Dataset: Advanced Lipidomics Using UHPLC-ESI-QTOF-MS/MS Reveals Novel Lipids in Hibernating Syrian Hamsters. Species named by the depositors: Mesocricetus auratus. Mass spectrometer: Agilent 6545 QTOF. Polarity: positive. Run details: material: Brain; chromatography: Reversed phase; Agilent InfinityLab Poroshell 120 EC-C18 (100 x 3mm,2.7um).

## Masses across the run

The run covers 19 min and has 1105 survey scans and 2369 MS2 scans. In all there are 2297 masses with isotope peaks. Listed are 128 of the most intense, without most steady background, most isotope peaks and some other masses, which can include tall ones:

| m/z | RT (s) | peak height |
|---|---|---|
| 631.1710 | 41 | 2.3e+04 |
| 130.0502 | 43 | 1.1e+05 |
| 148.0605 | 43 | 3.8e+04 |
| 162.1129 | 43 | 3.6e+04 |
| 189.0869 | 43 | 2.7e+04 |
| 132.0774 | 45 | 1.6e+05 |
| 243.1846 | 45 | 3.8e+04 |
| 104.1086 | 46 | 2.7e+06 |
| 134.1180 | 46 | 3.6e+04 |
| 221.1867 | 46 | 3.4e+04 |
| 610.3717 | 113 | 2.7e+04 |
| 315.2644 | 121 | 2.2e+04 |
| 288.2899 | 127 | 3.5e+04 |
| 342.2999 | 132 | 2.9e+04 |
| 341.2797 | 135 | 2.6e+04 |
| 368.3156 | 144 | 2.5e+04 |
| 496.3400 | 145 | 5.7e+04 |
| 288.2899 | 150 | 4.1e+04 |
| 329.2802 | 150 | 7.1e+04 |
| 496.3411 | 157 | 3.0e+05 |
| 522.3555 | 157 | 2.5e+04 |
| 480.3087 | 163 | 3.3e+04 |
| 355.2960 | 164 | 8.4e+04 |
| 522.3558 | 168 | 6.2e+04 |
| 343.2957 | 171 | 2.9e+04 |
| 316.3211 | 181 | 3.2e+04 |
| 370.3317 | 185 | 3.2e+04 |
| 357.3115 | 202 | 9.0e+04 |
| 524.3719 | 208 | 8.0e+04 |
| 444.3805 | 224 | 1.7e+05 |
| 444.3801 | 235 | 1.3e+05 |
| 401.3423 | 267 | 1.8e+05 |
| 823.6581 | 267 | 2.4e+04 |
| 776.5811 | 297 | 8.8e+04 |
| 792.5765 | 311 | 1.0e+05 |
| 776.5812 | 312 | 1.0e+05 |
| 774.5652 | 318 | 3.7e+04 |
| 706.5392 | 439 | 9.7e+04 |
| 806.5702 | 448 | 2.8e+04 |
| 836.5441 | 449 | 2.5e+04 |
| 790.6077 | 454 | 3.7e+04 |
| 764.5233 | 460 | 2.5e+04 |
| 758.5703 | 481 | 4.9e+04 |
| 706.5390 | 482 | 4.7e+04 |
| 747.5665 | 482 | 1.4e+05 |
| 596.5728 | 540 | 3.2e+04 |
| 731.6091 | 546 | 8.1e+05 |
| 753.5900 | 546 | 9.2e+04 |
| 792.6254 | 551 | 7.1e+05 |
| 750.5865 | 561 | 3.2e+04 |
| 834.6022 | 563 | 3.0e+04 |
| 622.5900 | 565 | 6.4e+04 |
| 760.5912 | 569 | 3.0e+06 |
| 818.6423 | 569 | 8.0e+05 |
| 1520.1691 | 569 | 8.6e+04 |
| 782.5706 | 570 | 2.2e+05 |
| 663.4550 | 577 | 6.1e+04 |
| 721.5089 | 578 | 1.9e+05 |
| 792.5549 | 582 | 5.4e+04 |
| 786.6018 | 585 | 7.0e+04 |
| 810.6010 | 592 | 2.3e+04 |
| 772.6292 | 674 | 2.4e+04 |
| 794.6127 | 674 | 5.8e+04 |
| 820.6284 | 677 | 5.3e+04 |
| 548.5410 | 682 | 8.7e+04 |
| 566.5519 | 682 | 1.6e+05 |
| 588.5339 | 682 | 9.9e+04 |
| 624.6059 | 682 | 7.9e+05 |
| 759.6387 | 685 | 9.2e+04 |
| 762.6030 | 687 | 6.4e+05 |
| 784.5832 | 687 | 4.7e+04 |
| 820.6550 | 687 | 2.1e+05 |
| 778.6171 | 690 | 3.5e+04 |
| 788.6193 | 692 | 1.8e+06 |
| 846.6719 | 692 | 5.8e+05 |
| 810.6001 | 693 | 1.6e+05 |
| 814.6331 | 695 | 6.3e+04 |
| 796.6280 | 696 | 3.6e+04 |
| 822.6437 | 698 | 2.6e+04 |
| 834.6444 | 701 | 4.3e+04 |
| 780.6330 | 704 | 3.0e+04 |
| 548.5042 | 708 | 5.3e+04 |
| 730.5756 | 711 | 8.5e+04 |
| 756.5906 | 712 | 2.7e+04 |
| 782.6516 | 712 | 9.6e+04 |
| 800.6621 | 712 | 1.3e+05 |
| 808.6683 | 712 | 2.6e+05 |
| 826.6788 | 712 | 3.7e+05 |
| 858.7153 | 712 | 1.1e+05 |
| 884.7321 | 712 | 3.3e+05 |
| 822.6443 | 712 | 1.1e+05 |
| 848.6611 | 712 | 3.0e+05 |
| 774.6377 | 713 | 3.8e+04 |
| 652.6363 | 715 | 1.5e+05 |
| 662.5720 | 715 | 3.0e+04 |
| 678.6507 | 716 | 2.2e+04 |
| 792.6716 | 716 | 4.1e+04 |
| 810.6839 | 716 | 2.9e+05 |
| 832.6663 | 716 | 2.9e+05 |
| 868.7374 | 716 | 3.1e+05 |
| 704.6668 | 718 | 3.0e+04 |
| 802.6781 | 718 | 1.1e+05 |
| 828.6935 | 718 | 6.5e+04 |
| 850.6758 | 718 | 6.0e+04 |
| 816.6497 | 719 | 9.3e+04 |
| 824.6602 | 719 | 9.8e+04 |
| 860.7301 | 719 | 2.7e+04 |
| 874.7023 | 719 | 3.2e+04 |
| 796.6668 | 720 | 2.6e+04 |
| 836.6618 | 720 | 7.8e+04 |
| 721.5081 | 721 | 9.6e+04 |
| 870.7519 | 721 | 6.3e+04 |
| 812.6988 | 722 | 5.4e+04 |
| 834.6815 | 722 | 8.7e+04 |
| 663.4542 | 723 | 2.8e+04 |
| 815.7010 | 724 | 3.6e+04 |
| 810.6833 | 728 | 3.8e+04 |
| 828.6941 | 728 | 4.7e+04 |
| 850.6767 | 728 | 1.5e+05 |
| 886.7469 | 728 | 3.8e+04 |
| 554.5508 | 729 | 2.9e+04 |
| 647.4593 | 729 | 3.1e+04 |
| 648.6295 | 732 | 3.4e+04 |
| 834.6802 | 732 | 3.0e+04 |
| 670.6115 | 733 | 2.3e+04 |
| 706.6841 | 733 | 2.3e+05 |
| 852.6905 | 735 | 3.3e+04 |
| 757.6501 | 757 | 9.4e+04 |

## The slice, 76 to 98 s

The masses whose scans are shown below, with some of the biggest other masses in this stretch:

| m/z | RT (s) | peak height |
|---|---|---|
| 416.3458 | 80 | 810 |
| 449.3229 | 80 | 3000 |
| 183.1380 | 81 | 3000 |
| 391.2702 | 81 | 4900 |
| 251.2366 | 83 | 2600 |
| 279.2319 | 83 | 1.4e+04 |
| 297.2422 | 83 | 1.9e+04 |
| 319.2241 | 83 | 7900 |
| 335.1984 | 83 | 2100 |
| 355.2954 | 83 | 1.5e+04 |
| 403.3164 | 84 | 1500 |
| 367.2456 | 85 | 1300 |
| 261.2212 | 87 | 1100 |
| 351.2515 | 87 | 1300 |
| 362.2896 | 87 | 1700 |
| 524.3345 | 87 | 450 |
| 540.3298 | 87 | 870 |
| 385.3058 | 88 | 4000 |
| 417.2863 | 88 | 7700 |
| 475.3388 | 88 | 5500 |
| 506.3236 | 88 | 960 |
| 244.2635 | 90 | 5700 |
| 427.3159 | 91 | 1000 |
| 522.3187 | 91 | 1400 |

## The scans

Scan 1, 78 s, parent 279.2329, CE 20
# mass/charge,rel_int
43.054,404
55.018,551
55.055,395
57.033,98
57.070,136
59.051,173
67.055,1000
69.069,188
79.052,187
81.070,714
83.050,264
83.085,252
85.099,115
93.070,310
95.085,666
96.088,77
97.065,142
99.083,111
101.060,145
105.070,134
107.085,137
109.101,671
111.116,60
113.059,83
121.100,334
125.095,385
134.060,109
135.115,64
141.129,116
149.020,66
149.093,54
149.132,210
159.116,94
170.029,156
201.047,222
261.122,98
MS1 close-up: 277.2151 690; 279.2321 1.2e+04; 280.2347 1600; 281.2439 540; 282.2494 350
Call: Ion formula C18H31O2+; adduct and structure open. (p = 1.00).
Peak formulas, by exact mass:
  m/z 149.132 C11H17+
  m/z 125.095 C8H13O+
  m/z 121.100 C9H13+
  m/z 113.059 C6H9O2+
  m/z 111.116 C8H15+
  m/z 109.101 C8H13+
  m/z 107.085 C8H11+
  m/z 105.070 C8H9+
  m/z 101.060 C5H9O2+
  m/z 97.065 C6H9O+
  m/z 95.085 C7H11+
  m/z 93.070 C7H9+
  m/z 83.085 C6H11+
  m/z 83.050 C5H7O+
  m/z 81.070 C6H9+
  m/z 69.069 C5H9+
  m/z 67.055 C5H7+
  m/z 57.070 C4H9+
  m/z 57.033 C3H5O+
  m/z 55.055 C4H7+
  m/z 55.018 C3H3O+
  m/z 43.054 C3H7+

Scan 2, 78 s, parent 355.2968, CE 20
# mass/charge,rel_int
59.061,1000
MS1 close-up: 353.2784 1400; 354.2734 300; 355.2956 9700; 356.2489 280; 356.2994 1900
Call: Ion formula probably C20H39N2O3+. (p = 0.51).
Peak formulas, by exact mass:
  m/z 59.061 C2H7N2+

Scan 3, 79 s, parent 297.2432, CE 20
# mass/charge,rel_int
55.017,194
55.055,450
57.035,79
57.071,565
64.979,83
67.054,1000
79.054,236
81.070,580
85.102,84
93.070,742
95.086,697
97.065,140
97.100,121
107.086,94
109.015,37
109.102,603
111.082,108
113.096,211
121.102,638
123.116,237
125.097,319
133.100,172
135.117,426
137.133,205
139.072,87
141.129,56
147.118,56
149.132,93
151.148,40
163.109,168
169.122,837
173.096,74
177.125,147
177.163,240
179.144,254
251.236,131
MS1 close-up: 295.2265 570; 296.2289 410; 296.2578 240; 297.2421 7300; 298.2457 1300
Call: Ion formula C18H33O3+; adduct and structure open. (p = 1.00).
Peak formulas, by exact mass:
  m/z 251.236 C17H31O+ (loss of CH2O2)
  m/z 179.144 C12H19O+
  m/z 177.163 C13H21+
  m/z 169.122 C10H17O2+
  m/z 151.148 C11H19+
  m/z 149.132 C11H17+
  m/z 137.133 C10H17+
  m/z 135.117 C10H15+
  m/z 133.100 C10H13+
  m/z 125.097 C8H13O+
  m/z 123.116 C9H15+
  m/z 113.096 C7H13O+
  m/z 109.102 C8H13+
  m/z 107.086 C8H11+
  m/z 97.065 C6H9O+
  m/z 95.086 C7H11+
  m/z 93.070 C7H9+
  m/z 81.070 C6H9+
  m/z 79.054 C6H7+
  m/z 67.054 C5H7+
  m/z 55.055 C4H7+

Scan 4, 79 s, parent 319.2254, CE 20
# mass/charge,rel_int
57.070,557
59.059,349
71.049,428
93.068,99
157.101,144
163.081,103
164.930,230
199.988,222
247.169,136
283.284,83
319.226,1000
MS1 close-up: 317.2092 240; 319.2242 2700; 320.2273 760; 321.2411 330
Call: Comes out with scan 3, and together they fit one molecule, C18H32O3, as [M+H]+ there and [M+Na]+ here. That would make the ion C18H32NaO3+.
Peak formulas, by exact mass:
  m/z 319.226 precursor
  m/z 157.101 C12H13+
  m/z 71.049 C4H7O+
  m/z 57.070 C4H9+

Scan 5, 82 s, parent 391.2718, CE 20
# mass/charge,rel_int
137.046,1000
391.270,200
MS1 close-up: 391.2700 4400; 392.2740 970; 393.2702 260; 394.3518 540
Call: Low-mass fragments fit 137.046 C5H5N4O+. Candidate ion formulas, none certain: C21H35N4O3+ 0.70. Top candidate: [M+H]+ of C21H34N4O3. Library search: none.

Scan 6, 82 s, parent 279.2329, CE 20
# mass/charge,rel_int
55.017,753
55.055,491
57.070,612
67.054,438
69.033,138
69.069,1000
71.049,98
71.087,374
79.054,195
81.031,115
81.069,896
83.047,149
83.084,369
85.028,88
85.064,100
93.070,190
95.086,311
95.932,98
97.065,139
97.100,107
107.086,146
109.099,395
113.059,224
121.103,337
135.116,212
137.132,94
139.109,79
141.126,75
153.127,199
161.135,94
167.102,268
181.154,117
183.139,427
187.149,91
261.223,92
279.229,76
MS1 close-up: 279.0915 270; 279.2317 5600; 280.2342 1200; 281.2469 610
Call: Ion formula C18H31O2+; adduct and structure open. (p = 1.00).
Peak formulas, by exact mass:
  m/z 279.229 precursor
  m/z 183.139 C11H19O2+ (loss of C7H12)
  m/z 153.127 C10H17O+
  m/z 137.132 C10H17+
  m/z 135.116 C10H15+
  m/z 113.059 C6H9O2+
  m/z 107.086 C8H11+
  m/z 97.100 C7H13+
  m/z 97.065 C6H9O+
  m/z 95.086 C7H11+
  m/z 93.070 C7H9+
  m/z 85.028 C4H5O2+
  m/z 81.069 C6H9+
  m/z 79.054 C6H7+
  m/z 71.049 C4H7O+
  m/z 69.069 C5H9+
  m/z 69.033 C4H5O+
  m/z 67.054 C5H7+
  m/z 57.070 C4H9+
  m/z 55.055 C4H7+
  m/z 55.017 C3H3O+

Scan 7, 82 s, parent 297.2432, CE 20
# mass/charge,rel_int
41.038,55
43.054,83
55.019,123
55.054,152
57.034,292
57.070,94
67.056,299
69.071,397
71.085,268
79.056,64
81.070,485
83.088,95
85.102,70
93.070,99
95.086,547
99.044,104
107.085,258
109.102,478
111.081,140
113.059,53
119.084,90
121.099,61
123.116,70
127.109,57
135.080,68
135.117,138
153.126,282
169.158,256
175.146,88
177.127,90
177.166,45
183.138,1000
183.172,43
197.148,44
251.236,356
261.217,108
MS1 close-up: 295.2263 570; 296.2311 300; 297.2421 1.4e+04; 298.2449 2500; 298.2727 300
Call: Ion formula C18H33O3+; adduct and structure open. (p = 1.00).
Peak formulas, by exact mass:
  m/z 251.236 C17H31O+ (loss of CH2O2)
  m/z 183.138 C11H19O2+
  m/z 169.158 C11H21O+
  m/z 135.117 C10H15+
  m/z 135.080 C9H11O+
  m/z 123.116 C9H15+
  m/z 113.059 C6H9O2+
  m/z 111.081 C7H11O+
  m/z 109.102 C8H13+
  m/z 107.085 C8H11+
  m/z 99.044 C5H7O2+
  m/z 95.086 C7H11+
  m/z 93.070 C7H9+
  m/z 81.070 C6H9+
  m/z 71.085 C5H11+
  m/z 57.070 C4H9+
  m/z 57.034 C3H5O+
  m/z 55.054 C4H7+
  m/z 55.019 C3H3O+
  m/z 43.054 C3H7+
  m/z 41.038 C3H5+

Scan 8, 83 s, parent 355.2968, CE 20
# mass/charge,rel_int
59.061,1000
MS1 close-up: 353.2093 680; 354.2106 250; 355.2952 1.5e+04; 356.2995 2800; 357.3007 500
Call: Ion formula probably C20H39N2O3+. (p = 0.51).
Peak formulas, by exact mass:
  m/z 59.061 C2H7N2+

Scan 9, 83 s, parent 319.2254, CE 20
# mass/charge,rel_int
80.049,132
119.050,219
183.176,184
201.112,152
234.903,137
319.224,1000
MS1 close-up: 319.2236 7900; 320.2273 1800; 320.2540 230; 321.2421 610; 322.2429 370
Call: Appears at about the same time as scan 3, and the two masses fit one molecule, C18H32O3, as [M+H]+ there and [M+Na]+ here. The ion is then C18H32NaO3+.

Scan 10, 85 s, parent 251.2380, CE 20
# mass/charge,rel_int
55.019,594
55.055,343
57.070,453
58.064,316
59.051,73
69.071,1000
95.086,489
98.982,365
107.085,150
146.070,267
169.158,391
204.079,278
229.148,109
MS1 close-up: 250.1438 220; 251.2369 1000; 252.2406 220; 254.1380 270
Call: Comes out with scan 3, whose fragments include this mass, so it may be a piece formed before the scan. From this scan alone: Ion formula probably C17H31O+. (p = 0.89).
Peak formulas, by exact mass:
  m/z 169.158 C11H21O+ (loss of C6H10)
  m/z 107.085 C8H11+
  m/z 95.086 C7H11+
  m/z 69.071 C5H9+
  m/z 57.070 C4H9+
  m/z 55.055 C4H7+

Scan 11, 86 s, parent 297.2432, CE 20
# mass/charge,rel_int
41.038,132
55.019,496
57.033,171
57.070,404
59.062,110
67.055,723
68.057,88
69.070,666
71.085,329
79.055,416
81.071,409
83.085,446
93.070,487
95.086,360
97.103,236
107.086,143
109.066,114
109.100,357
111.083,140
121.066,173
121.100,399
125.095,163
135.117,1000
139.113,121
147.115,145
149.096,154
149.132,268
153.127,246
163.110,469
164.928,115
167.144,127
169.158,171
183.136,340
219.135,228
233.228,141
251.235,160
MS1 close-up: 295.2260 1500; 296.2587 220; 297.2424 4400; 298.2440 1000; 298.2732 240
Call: Ion formula C18H33O3+; adduct and structure open. (p = 1.00).
Peak formulas, by exact mass:
  m/z 169.158 C11H21O+
  m/z 153.127 C10H17O+
  m/z 149.132 C11H17+
  m/z 149.096 C10H13O+
  m/z 135.117 C10H15+
  m/z 121.100 C9H13+
  m/z 107.086 C8H11+
  m/z 95.086 C7H11+
  m/z 93.070 C7H9+
  m/z 83.085 C6H11+
  m/z 81.071 C6H9+
  m/z 79.055 C6H7+
  m/z 71.085 C5H11+
  m/z 69.070 C5H9+
  m/z 67.055 C5H7+
  m/z 57.070 C4H9+
  m/z 57.033 C3H5O+
  m/z 41.038 C3H5+

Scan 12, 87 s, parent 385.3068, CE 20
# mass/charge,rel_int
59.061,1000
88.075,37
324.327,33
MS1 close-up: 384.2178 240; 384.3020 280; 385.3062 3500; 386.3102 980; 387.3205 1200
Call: Low-mass fragments fit 59.061 C2H7N2+. Candidate ion formulas, none certain: C21H41N2O4+ 0.61. Top candidate: [M+H]+ of C21H40N2O4. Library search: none.

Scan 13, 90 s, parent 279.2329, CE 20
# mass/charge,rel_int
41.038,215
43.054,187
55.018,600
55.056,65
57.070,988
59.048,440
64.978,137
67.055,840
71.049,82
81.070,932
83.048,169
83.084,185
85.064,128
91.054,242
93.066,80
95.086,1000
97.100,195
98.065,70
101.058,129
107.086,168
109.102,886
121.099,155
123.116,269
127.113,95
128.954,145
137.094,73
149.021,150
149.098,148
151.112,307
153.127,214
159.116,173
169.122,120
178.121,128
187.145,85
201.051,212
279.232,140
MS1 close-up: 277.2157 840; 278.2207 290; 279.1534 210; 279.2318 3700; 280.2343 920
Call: Ion formula C18H31O2+; adduct and structure open. (p = 1.00).
Peak formulas, by exact mass:
  m/z 279.232 precursor
  m/z 169.122 C10H17O2+
  m/z 153.127 C10H17O+
  m/z 151.112 C10H15O+
  m/z 123.116 C9H15+
  m/z 107.086 C8H11+
  m/z 95.086 C7H11+
  m/z 91.054 C7H7+
  m/z 81.070 C6H9+
  m/z 71.049 C4H7O+
  m/z 67.055 C5H7+
  m/z 59.048 C3H7O+
  m/z 57.070 C4H9+
  m/z 55.018 C3H3O+
  m/z 43.054 C3H7+
  m/z 41.038 C3H5+

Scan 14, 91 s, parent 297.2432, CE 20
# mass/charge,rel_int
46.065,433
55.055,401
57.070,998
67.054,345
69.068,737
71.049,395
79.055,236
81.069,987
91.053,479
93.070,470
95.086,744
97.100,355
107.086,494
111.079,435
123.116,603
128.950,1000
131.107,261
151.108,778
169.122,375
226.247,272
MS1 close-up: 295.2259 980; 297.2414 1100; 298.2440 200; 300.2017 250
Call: Ion formula C18H33O3+; adduct and structure open. (p = 1.00).
Peak formulas, by exact mass:
  m/z 169.122 C10H17O2+
  m/z 131.107 C7H15O2+
  m/z 123.116 C9H15+
  m/z 107.086 C8H11+
  m/z 95.086 C7H11+
  m/z 93.070 C7H9+
  m/z 91.053 C7H7+
  m/z 81.069 C6H9+
  m/z 79.055 C6H7+
  m/z 71.049 C4H7O+
  m/z 67.054 C5H7+
  m/z 57.070 C4H9+

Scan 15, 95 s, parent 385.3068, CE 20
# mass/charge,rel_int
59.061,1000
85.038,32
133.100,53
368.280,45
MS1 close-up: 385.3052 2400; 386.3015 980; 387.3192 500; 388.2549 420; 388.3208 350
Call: Ion formula probably C21H41N2O4+. (p = 0.55).
Peak formulas, by exact mass:
  m/z 368.280 C21H38NO4+ (loss of NH3)
  m/z 59.061 C2H7N2+

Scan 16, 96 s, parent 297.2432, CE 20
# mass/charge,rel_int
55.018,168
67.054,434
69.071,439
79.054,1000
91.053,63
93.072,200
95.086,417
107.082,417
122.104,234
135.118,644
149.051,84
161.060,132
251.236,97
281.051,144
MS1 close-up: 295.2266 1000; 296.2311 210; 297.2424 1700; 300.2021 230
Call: Ion formula C18H33O3+; adduct and structure open.

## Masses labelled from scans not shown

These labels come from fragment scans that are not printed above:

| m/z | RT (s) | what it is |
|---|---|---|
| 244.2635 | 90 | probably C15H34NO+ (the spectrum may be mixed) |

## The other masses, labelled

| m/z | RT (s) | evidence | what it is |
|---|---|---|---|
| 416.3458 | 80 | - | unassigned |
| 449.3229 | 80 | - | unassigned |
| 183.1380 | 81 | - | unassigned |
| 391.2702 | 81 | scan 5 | unassigned |
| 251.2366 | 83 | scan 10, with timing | C17H31O+, probably an in-source fragment of the molecule that gives 297.2422 (C18H32O3) |
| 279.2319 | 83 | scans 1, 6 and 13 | C18H31O2+ |
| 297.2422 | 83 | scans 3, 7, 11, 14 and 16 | C18H33O3+, which with 319.2241, 335.1984 and 251.2366 fits [M+H]+ of C18H32O3 |
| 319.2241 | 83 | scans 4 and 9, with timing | probably [M+Na]+ of the molecule that gives 297.2422 (C18H32O3) |
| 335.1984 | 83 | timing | probably [M+K]+ of the molecule that gives 297.2422 (C18H32O3) |
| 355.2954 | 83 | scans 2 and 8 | tentatively C20H39N2O3+ |
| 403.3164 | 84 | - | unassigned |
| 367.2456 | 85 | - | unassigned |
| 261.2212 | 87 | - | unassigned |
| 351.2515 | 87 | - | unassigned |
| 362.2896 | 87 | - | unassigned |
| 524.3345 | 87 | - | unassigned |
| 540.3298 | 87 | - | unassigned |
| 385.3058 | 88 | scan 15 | tentatively C21H41N2O4+ |
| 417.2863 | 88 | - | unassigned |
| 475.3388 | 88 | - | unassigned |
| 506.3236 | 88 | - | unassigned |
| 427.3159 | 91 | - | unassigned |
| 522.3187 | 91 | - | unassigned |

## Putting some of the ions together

- At 83 s, 4 masses probably come from one molecule, C18H32O3: 297.2422 [M+H]+, 319.2241 [M+Na]+, 335.1984 [M+K]+ and 251.2366 fragment.